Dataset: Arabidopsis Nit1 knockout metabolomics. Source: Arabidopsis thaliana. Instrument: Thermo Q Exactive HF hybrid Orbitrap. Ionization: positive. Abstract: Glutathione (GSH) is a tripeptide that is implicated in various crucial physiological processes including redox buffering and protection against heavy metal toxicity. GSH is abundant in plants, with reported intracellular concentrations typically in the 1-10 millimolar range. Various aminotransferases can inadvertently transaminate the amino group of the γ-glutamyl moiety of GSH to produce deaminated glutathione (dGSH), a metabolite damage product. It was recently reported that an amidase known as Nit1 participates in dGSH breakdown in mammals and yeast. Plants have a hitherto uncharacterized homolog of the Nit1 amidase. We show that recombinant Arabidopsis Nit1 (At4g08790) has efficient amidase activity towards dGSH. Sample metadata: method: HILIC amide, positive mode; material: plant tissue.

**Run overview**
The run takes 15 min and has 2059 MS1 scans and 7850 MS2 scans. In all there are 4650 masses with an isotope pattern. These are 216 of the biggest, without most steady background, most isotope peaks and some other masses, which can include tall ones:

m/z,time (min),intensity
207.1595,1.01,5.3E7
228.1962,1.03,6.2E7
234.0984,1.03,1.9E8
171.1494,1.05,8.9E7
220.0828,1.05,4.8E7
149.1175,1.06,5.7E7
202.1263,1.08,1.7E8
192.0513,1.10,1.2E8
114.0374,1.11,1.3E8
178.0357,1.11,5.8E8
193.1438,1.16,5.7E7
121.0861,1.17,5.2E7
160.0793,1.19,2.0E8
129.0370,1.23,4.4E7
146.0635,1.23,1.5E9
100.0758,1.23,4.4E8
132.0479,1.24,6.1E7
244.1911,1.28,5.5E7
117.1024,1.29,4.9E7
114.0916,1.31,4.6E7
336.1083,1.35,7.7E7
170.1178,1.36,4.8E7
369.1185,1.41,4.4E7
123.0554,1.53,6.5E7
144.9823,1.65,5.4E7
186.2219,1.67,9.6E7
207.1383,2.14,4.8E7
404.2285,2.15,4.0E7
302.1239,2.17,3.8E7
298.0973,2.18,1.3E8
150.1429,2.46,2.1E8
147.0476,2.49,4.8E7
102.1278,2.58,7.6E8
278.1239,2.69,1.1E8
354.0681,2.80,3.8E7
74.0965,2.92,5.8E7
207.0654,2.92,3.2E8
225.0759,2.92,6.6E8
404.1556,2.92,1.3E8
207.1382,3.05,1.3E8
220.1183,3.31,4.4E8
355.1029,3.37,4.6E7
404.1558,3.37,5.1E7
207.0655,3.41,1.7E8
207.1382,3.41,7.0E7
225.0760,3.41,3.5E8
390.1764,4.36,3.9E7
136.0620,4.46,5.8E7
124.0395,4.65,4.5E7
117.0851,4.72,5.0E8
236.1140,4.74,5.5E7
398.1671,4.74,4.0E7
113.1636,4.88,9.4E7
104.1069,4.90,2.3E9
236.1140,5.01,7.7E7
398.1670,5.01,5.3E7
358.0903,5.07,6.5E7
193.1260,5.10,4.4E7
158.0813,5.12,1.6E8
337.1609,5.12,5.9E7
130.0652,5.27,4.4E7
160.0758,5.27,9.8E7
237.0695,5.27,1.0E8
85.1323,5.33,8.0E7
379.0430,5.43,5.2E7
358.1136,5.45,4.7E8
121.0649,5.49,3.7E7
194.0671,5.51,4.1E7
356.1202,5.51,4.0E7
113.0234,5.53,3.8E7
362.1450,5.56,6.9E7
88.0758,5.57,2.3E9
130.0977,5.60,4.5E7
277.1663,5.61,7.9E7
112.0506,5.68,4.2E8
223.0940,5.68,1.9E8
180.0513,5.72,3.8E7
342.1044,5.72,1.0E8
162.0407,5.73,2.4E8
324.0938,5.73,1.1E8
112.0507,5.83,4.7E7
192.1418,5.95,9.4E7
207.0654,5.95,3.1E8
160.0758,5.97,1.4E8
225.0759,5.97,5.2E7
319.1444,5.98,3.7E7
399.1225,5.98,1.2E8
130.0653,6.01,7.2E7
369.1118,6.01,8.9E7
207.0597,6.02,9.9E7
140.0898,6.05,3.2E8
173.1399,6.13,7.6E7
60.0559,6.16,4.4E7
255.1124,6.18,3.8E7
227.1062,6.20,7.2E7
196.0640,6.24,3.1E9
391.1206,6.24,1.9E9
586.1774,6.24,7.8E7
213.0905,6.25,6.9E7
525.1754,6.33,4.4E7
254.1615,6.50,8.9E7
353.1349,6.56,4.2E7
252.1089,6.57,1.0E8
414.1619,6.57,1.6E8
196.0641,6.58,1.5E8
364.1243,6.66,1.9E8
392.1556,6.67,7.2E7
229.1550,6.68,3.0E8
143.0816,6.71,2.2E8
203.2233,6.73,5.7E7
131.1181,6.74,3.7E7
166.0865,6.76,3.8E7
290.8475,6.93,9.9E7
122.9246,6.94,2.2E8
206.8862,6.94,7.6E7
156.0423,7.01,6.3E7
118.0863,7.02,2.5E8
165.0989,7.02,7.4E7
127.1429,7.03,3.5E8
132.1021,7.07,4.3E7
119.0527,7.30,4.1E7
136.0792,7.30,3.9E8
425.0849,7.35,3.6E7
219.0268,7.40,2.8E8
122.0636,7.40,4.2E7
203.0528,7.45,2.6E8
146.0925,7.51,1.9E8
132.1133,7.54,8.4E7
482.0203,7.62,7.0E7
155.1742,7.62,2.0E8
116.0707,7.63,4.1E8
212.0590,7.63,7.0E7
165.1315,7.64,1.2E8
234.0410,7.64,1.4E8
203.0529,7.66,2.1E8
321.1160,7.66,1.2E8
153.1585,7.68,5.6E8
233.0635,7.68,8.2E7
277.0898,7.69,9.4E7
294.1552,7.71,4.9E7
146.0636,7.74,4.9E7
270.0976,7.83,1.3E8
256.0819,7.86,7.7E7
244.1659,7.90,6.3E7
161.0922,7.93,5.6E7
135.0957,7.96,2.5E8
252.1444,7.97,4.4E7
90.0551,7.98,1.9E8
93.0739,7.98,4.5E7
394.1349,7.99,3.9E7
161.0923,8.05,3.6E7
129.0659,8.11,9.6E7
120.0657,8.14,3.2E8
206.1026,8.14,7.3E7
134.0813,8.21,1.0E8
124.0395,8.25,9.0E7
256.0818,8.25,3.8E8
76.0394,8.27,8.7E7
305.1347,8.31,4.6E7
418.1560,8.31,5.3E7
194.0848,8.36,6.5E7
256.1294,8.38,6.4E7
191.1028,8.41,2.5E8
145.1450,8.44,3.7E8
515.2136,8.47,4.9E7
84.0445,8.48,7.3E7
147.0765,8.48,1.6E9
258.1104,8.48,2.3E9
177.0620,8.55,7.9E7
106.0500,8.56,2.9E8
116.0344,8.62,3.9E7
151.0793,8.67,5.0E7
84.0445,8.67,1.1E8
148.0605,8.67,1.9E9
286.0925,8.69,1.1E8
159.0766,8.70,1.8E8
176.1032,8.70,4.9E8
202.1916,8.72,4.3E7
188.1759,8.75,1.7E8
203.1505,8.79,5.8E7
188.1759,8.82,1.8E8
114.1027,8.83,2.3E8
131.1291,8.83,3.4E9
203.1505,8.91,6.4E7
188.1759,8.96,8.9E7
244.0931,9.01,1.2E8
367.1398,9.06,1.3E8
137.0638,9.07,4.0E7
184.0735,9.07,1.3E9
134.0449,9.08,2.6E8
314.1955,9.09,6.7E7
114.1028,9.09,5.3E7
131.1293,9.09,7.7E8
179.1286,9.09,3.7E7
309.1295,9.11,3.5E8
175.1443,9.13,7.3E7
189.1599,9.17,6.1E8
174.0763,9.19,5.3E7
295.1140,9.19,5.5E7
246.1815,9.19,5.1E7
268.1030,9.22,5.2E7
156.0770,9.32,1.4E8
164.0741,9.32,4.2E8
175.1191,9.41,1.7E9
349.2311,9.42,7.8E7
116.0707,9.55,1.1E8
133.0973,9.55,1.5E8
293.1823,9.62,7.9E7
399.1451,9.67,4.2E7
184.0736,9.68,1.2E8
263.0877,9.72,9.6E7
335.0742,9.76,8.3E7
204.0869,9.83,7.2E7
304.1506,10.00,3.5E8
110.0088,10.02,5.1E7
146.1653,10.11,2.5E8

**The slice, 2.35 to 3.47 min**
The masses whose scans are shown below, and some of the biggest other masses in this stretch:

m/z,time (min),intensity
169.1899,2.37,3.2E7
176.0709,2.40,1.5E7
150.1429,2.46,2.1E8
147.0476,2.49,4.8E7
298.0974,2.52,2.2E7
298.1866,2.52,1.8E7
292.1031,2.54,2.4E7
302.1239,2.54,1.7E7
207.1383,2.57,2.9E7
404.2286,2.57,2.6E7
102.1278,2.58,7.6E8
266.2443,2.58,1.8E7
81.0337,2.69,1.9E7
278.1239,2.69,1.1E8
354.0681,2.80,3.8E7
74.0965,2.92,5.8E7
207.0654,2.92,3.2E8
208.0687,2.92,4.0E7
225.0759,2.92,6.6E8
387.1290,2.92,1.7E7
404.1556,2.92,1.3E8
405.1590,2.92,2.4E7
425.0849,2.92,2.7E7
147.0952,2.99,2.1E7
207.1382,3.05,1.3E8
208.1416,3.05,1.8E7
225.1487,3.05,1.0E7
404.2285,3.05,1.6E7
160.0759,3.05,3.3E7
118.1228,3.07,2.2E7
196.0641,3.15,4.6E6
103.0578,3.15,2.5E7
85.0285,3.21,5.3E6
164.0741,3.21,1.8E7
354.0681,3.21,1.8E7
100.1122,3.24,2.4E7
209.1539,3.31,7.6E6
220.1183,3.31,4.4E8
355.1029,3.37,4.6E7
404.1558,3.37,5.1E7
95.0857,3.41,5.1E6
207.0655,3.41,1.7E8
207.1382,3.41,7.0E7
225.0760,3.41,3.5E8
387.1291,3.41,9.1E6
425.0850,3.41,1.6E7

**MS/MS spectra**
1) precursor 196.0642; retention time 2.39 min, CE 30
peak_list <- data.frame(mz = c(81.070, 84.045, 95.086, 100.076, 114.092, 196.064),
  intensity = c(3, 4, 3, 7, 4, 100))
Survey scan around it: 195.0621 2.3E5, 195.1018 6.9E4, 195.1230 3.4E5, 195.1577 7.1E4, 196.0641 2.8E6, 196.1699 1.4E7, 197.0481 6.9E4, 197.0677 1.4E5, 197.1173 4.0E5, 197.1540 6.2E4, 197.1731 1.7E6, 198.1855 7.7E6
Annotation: [M+H]+ of C6H13NO4S, probably MES, O=S(=O)(O)CCN1CCOCC1. Confidence 0.74. The spectrum may be mixed.
Structure candidates for C6H13NO4S [M+H]+, most likely first: MES, O=S(=O)(O)CCN1CCOCC1, p=74%; something else, p=26%
Annotated peaks: 81.070 C6H9+; 84.045 C4H6NO+; 100.076 C5H10NO+ methylene-morpholinium; 114.092 C6H12NO+ (*CCN1CCOCC1); 196.064 C6H14NO4S+ (precursor)

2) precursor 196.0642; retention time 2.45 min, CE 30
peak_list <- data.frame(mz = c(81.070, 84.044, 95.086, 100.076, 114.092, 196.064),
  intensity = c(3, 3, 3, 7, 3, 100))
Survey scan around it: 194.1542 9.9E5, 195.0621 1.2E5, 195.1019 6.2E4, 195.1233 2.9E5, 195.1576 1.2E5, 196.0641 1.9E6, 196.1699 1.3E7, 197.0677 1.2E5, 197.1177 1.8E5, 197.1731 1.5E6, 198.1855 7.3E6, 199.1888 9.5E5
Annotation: [M+H]+ of C6H13NO4S, probably MES, O=S(=O)(O)CCN1CCOCC1. Confidence 0.74. The spectrum may be mixed.
Structure candidates for C6H13NO4S [M+H]+, most likely first: MES, O=S(=O)(O)CCN1CCOCC1, p=74%; something else, p=26%
Annotated peaks: 81.070 C6H9+; 84.044 C4H6NO+; 100.076 C5H10NO+ methylene-morpholinium; 114.092 C6H12NO+ (*CCN1CCOCC1); 196.064 C6H14NO4S+ (precursor)

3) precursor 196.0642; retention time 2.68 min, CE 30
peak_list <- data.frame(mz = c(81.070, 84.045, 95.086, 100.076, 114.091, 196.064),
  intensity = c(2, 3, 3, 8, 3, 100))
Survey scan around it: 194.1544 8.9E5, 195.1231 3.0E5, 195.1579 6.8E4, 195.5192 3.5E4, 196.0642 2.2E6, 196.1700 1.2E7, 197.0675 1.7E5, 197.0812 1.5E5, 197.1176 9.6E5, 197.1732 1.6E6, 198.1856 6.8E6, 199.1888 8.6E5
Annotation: [M+H]+ of C6H13NO4S, probably MES, O=S(=O)(O)CCN1CCOCC1. Confidence 0.74. The spectrum may be mixed.
Structure candidates for C6H13NO4S [M+H]+, most likely first: MES, O=S(=O)(O)CCN1CCOCC1, p=74%; something else, p=26%
Annotated peaks: 81.070 C6H9+; 84.045 C4H6NO+; 100.076 C5H10NO+ methylene-morpholinium; 114.091 C6H12NO+ (*CCN1CCOCC1); 196.064 C6H14NO4S+ (precursor)

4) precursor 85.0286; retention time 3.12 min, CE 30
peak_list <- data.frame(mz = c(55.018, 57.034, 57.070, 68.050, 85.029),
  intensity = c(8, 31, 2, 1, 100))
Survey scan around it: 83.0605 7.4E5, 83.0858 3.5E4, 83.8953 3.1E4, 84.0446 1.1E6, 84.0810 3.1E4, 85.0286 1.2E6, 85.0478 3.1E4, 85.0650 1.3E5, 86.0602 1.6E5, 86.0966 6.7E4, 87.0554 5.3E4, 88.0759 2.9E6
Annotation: The ion is C4H5O2+. This scan alone may not settle the call. Confidence 0.98.
Annotated peaks: 55.018 C3H3O+; 57.034 C3H5O+; 85.029 C4H5O2+ (precursor)

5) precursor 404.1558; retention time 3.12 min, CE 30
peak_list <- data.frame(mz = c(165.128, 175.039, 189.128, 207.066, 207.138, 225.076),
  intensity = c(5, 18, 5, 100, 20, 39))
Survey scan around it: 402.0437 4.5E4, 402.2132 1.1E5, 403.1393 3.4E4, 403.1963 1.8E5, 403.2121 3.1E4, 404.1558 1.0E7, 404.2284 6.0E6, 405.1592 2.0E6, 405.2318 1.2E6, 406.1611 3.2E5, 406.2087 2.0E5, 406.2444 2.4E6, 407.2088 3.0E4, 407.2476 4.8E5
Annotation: Tentatively Sinapic acid O-glucoside, COc1cc(C=CC(=O)O)cc(OC)c1OC1OC(CO)C(O)C(O)C1O or a related isomer (C17H22O10, [M+NH4]+). Confidence 0.52.
Structure candidates for C17H22O10 [M+NH4]+, most likely first: Sinapic acid O-glucoside, COc1cc(C=CC(=O)O)cc(OC)c1OC1OC(CO)C(O)C(O)C1O, p=37%; Sinapoylhexoside, COc1cc(C=CC(=O)OC2OC(CO)C(O)C(O)C2O)cc(OC)c1O, p=37%; something else, p=26%
Annotated peaks: 165.128 C11H17O+; 175.039 C10H7O3+; 189.128 C13H17O+; 207.066 C11H11O4+; 207.138 C13H19O2+; 225.076 C11H13O5+

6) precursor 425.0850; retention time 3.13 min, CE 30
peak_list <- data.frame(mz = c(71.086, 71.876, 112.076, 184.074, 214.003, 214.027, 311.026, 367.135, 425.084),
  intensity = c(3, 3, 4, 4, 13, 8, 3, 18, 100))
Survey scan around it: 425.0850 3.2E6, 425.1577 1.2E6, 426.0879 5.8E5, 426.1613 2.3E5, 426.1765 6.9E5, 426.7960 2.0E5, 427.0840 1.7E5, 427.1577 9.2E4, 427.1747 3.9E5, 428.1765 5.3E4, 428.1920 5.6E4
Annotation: Ion formula probably C20H18NaO9+. This scan alone may not settle the call.

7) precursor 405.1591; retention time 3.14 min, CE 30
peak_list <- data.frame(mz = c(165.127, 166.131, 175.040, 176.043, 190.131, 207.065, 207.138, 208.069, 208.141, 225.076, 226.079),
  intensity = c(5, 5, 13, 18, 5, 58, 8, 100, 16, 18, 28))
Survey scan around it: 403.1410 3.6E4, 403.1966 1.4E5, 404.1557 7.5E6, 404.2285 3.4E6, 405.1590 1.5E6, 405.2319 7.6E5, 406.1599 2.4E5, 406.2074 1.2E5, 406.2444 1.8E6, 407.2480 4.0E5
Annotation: The ion is C17H26NO10+. What was isolated is the M+1 isotope of that ion.

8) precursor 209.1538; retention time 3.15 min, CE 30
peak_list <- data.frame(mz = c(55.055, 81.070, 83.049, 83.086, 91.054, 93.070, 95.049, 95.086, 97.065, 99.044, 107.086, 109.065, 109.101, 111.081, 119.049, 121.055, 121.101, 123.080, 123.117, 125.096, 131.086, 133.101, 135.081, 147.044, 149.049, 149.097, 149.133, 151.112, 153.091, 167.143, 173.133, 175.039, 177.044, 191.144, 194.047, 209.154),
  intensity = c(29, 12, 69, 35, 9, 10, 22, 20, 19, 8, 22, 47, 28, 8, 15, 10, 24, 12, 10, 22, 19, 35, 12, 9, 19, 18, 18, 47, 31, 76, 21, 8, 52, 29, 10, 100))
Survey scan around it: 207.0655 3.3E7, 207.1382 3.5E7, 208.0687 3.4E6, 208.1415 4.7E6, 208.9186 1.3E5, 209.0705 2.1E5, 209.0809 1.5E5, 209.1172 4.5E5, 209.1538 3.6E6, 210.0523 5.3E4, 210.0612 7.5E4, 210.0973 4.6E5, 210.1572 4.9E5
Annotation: Likely formula C13H20O2 ([M+H]+, ion C13H21O2+). Confidence 0.85.
Structure candidates for C13H20O2 [M+H]+, most likely first: 3,5,5-trimethyl-4-(3-oxobutyl)cyclohex-2-en-1-one, CC(=O)CCC1C(C)=CC(=O)CC1(C)C, p=8%; CC(=O)C=CC12OC1(C)CCCC2(C)C, p=3%; something else, p=89%
Annotated peaks: 55.055 C4H7+; 81.070 C6H9+; 83.049 C5H7O+; 83.086 C6H11+; 91.054 C7H7+; 93.070 C7H9+; 95.049 C6H7O+; 95.086 C7H11+; 97.065 C6H9O+; 99.044 C5H7O2+; 107.086 C8H11+; 109.065 C7H9O+; 109.101 C8H13+; 111.081 C7H11O+; 121.101 C9H13+; 123.080 C8H11O+; 123.117 C9H15+; 125.096 C8H13O+; 131.086 C10H11+; 133.101 C10H13+; 135.081 C9H11O+; 149.097 C10H13O+; 149.133 C11H17+; 151.112 C10H15O+; 153.091 C9H13O2+; 167.143 C11H19O+; 173.133 C13H17+; 209.154 C13H21O2+ (precursor)

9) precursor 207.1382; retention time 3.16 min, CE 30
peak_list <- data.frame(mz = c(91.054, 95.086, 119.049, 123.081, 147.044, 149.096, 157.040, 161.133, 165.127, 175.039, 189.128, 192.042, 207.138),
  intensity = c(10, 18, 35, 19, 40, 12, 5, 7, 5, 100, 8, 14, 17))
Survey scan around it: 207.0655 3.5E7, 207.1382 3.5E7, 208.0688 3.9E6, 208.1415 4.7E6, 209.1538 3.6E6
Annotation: The ion is C13H19O2+. May be an in-source fragment. The spectrum may be mixed.

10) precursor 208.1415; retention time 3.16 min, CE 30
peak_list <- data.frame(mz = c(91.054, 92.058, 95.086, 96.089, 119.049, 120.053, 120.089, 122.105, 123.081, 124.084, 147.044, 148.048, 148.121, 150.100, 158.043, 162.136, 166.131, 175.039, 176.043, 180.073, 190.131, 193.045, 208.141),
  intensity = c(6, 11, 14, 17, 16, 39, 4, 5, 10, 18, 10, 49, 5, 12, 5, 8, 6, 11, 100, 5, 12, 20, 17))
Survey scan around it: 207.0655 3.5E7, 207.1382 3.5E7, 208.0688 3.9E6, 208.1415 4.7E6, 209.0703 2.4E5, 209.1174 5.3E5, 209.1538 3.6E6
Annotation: The ion is C13H19O2+. What was isolated is the M+1 isotope of that ion.

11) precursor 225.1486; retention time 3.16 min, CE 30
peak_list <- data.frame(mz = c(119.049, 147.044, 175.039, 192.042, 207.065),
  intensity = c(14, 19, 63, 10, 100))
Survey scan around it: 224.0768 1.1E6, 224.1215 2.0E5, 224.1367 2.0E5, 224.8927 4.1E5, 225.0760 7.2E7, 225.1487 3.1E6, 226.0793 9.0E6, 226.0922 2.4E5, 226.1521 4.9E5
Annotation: The ion is C13H21O3+. This scan alone may not settle the call. Some main peaks are unassigned, so the spectrum may be mixed. The spectrum may be mixed.

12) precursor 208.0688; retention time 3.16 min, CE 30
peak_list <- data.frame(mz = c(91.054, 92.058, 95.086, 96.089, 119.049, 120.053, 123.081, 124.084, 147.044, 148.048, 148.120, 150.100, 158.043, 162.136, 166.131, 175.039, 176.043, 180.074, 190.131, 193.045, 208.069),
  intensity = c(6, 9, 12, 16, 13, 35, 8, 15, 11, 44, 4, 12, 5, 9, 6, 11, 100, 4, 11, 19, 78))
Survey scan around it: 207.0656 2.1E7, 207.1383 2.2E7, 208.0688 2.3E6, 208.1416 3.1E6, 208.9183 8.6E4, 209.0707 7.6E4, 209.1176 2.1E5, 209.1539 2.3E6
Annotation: The ion is C11H11O4+. What was isolated is the M+1 isotope of that ion. The spectrum may be mixed.

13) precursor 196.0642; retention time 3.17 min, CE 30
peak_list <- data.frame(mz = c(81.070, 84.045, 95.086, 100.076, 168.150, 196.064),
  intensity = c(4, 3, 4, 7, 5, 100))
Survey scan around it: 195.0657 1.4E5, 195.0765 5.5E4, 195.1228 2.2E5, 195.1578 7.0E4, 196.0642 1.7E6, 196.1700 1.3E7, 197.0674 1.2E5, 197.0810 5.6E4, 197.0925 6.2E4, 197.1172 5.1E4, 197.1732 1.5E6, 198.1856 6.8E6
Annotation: [M+H]+ of C6H13NO4S, probably MES, O=S(=O)(O)CCN1CCOCC1. Confidence 0.73. The spectrum may be mixed.
Structure candidates for C6H13NO4S [M+H]+, most likely first: MES, O=S(=O)(O)CCN1CCOCC1, p=73%; something else, p=27%
Annotated peaks: 81.070 C6H9+; 84.045 C4H6NO+; 100.076 C5H10NO+ methylene-morpholinium; 196.064 C6H14NO4S+ (precursor)

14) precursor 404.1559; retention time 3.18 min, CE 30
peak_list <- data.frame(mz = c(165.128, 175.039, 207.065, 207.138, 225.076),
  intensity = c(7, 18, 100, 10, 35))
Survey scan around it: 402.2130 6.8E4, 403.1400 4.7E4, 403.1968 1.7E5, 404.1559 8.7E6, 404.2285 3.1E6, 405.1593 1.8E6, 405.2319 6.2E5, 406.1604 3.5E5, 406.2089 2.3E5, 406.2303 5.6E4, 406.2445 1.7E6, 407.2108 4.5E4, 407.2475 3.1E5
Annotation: Tentatively Sinapic acid O-glucoside, COc1cc(C=CC(=O)O)cc(OC)c1OC1OC(CO)C(O)C(O)C1O or a related isomer (C17H22O10, [M+NH4]+). Confidence 0.52.
Structure candidates for C17H22O10 [M+NH4]+, most likely first: Sinapic acid O-glucoside, COc1cc(C=CC(=O)O)cc(OC)c1OC1OC(CO)C(O)C(O)C1O, p=38%; Sinapoylhexoside, COc1cc(C=CC(=O)OC2OC(CO)C(O)C(O)C2O)cc(OC)c1O, p=38%; something else, p=24%
Annotated peaks: 165.128 C11H17O+; 175.039 C10H7O3+; 207.065 C11H11O4+; 207.138 C13H19O2+; 225.076 C11H13O5+

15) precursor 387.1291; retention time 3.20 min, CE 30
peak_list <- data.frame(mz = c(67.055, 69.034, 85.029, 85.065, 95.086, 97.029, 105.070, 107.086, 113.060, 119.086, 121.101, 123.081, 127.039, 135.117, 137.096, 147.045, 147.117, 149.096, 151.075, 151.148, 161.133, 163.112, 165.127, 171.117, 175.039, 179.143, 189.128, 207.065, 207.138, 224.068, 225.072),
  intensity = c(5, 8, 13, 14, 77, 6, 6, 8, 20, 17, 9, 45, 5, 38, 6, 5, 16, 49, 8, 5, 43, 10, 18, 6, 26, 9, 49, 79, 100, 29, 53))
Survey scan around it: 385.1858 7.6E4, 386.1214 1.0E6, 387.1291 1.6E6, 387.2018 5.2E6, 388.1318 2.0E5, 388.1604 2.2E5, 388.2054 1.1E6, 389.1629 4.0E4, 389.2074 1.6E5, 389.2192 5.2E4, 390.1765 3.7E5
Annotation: Tentatively Sinapoylhexoside, COc1cc(C=CC(=O)OC2OC(CO)C(O)C(O)C2O)cc(OC)c1O or a related isomer (C17H22O10, [M+H]+). Confidence 0.57. The spectrum may be mixed.
Annotated peaks: 67.055 C5H7+; 69.034 C4H5O+; 85.029 C4H5O2+; 85.065 C5H9O+; 95.086 C7H11+; 97.029 C5H5O2+; 105.070 C8H9+; 107.086 C8H11+; 113.060 C6H9O2+; 119.086 C9H11+; 121.101 C9H13+; 123.081 C8H11O+; 127.039 C6H7O3+; 135.117 C10H15+; 137.096 C9H13O+; 147.045 C9H7O2+; 147.117 C11H15+; 149.096 C10H13O+; 151.075 C9H11O2+; 151.148 C11H19+; 161.133 C12H17+; 163.112 C11H15O+; 165.127 C11H17O+; 171.117 C13H15+; 175.039 C10H7O3+; 179.143 C12H19O+; 189.128 C13H17O+; 207.065 C11H11O4+; 207.138 C13H19O2+; 224.068 C11H12O5+•

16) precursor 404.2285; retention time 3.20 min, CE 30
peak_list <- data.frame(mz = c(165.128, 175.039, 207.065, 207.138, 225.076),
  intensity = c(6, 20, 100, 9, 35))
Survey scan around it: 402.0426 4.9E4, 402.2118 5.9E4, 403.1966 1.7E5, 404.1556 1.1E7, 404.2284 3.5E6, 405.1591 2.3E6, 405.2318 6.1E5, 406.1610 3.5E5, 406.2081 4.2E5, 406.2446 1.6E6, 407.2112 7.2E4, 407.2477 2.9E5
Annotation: Likely formula C19H30O8 ([M+NH4]+, ion C19H34NO8+). Confidence 0.88. The spectrum may be mixed.
Annotated peaks: 165.128 C11H17O+; 175.039 C10H7O3+; 207.065 C11H11O4+; 207.138 C13H19O2+

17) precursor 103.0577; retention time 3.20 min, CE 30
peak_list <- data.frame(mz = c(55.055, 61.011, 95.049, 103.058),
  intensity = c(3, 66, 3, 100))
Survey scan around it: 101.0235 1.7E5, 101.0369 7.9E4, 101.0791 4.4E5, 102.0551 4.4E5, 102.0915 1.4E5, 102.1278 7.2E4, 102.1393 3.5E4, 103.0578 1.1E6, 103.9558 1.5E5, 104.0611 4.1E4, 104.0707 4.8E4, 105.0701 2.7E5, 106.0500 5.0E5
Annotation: Ion formula probably C5H11S+. Confidence 0.66.
Annotated peaks: 55.055 C4H7+; 61.011 C2H5S+; 103.058 C5H11S+ (precursor)

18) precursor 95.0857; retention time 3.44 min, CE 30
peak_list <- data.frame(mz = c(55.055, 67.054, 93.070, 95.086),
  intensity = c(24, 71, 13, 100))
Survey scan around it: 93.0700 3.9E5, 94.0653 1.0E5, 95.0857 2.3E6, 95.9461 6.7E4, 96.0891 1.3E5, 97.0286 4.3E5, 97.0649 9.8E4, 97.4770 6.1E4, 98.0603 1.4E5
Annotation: The ion is C7H11+. Confidence 1.00.
Annotated peaks: 55.055 C4H7+; 67.054 C5H7+; 95.086 C7H11+ (precursor)

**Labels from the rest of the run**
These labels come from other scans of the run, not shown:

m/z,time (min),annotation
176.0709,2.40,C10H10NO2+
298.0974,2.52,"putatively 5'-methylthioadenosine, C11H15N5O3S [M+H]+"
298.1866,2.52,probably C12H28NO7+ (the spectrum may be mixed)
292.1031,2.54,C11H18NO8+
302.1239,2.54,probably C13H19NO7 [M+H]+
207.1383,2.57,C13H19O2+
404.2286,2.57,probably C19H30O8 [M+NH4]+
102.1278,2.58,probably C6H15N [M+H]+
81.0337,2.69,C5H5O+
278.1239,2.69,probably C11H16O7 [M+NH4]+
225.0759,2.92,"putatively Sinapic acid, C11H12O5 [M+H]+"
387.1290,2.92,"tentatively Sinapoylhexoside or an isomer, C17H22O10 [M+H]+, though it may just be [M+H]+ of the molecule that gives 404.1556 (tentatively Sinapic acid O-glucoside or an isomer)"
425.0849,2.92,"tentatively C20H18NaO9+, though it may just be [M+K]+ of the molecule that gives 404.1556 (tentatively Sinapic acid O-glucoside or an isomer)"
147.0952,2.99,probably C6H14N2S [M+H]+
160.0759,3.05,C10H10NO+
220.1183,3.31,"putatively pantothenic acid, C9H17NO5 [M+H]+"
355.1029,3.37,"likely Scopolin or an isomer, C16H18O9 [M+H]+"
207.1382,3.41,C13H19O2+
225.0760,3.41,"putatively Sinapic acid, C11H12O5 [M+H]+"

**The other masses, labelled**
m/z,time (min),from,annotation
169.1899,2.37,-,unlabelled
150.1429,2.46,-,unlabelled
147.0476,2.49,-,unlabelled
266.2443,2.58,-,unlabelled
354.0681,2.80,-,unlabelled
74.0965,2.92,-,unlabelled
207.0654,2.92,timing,probably [M+H-H2O]+ of the molecule that gives 225.0759 (putatively Sinapic acid)
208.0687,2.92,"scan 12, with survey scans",probably an isotope peak of 207.0654
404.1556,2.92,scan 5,"tentatively Sinapic acid O-glucoside or an isomer, C17H22O10 [M+NH4]+"
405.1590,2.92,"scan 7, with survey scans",probably an isotope peak of 404.1556
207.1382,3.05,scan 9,probably C13H19O2+ (the spectrum may be mixed)
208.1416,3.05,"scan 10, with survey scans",probably an isotope peak of 207.1382
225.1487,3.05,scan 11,probably C13H21O3+ (the spectrum may be mixed)
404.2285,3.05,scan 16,probably C19H30O8 [M+NH4]+ (the spectrum may be mixed)
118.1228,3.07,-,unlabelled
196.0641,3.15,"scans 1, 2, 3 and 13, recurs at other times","likely MES, C6H13NO4S [M+H]+ (the spectrum may be mixed), usually a lab contaminant (perhaps background, or a peak's tail)"
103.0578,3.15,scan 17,tentatively C5H11S+
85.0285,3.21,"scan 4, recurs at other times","probably C4H5O2+ (perhaps background, or a peak's tail)"
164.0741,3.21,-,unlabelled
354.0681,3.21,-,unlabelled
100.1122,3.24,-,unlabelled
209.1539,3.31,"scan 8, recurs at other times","probably C13H20O2 [M+H]+ (perhaps background, or a peak's tail)"
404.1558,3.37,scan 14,"tentatively Sinapic acid O-glucoside or an isomer, C17H22O10 [M+NH4]+"
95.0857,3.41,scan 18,C7H11+
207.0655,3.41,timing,probably [M+H-H2O]+ of the molecule that gives 225.0760 (putatively Sinapic acid)
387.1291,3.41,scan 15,"tentatively Sinapoylhexoside or an isomer, C17H22O10 [M+H]+ (the spectrum may be mixed)"
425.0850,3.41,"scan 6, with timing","tentatively C20H18NaO9+, though it may just be [M+K]+ of the molecule that gives 404.1558 (tentatively Sinapic acid O-glucoside or an isomer)"

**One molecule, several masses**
- At 2.92 min, 2 masses probably come from one molecule, putatively Sinapic acid (C11H12O5): 225.0759 [M+H]+ and 207.0654 [M+H-H2O]+.
- At 3.41 min, 2 masses probably come from one molecule, putatively Sinapic acid (C11H12O5): 225.0760 [M+H]+ and 207.0655 [M+H-H2O]+.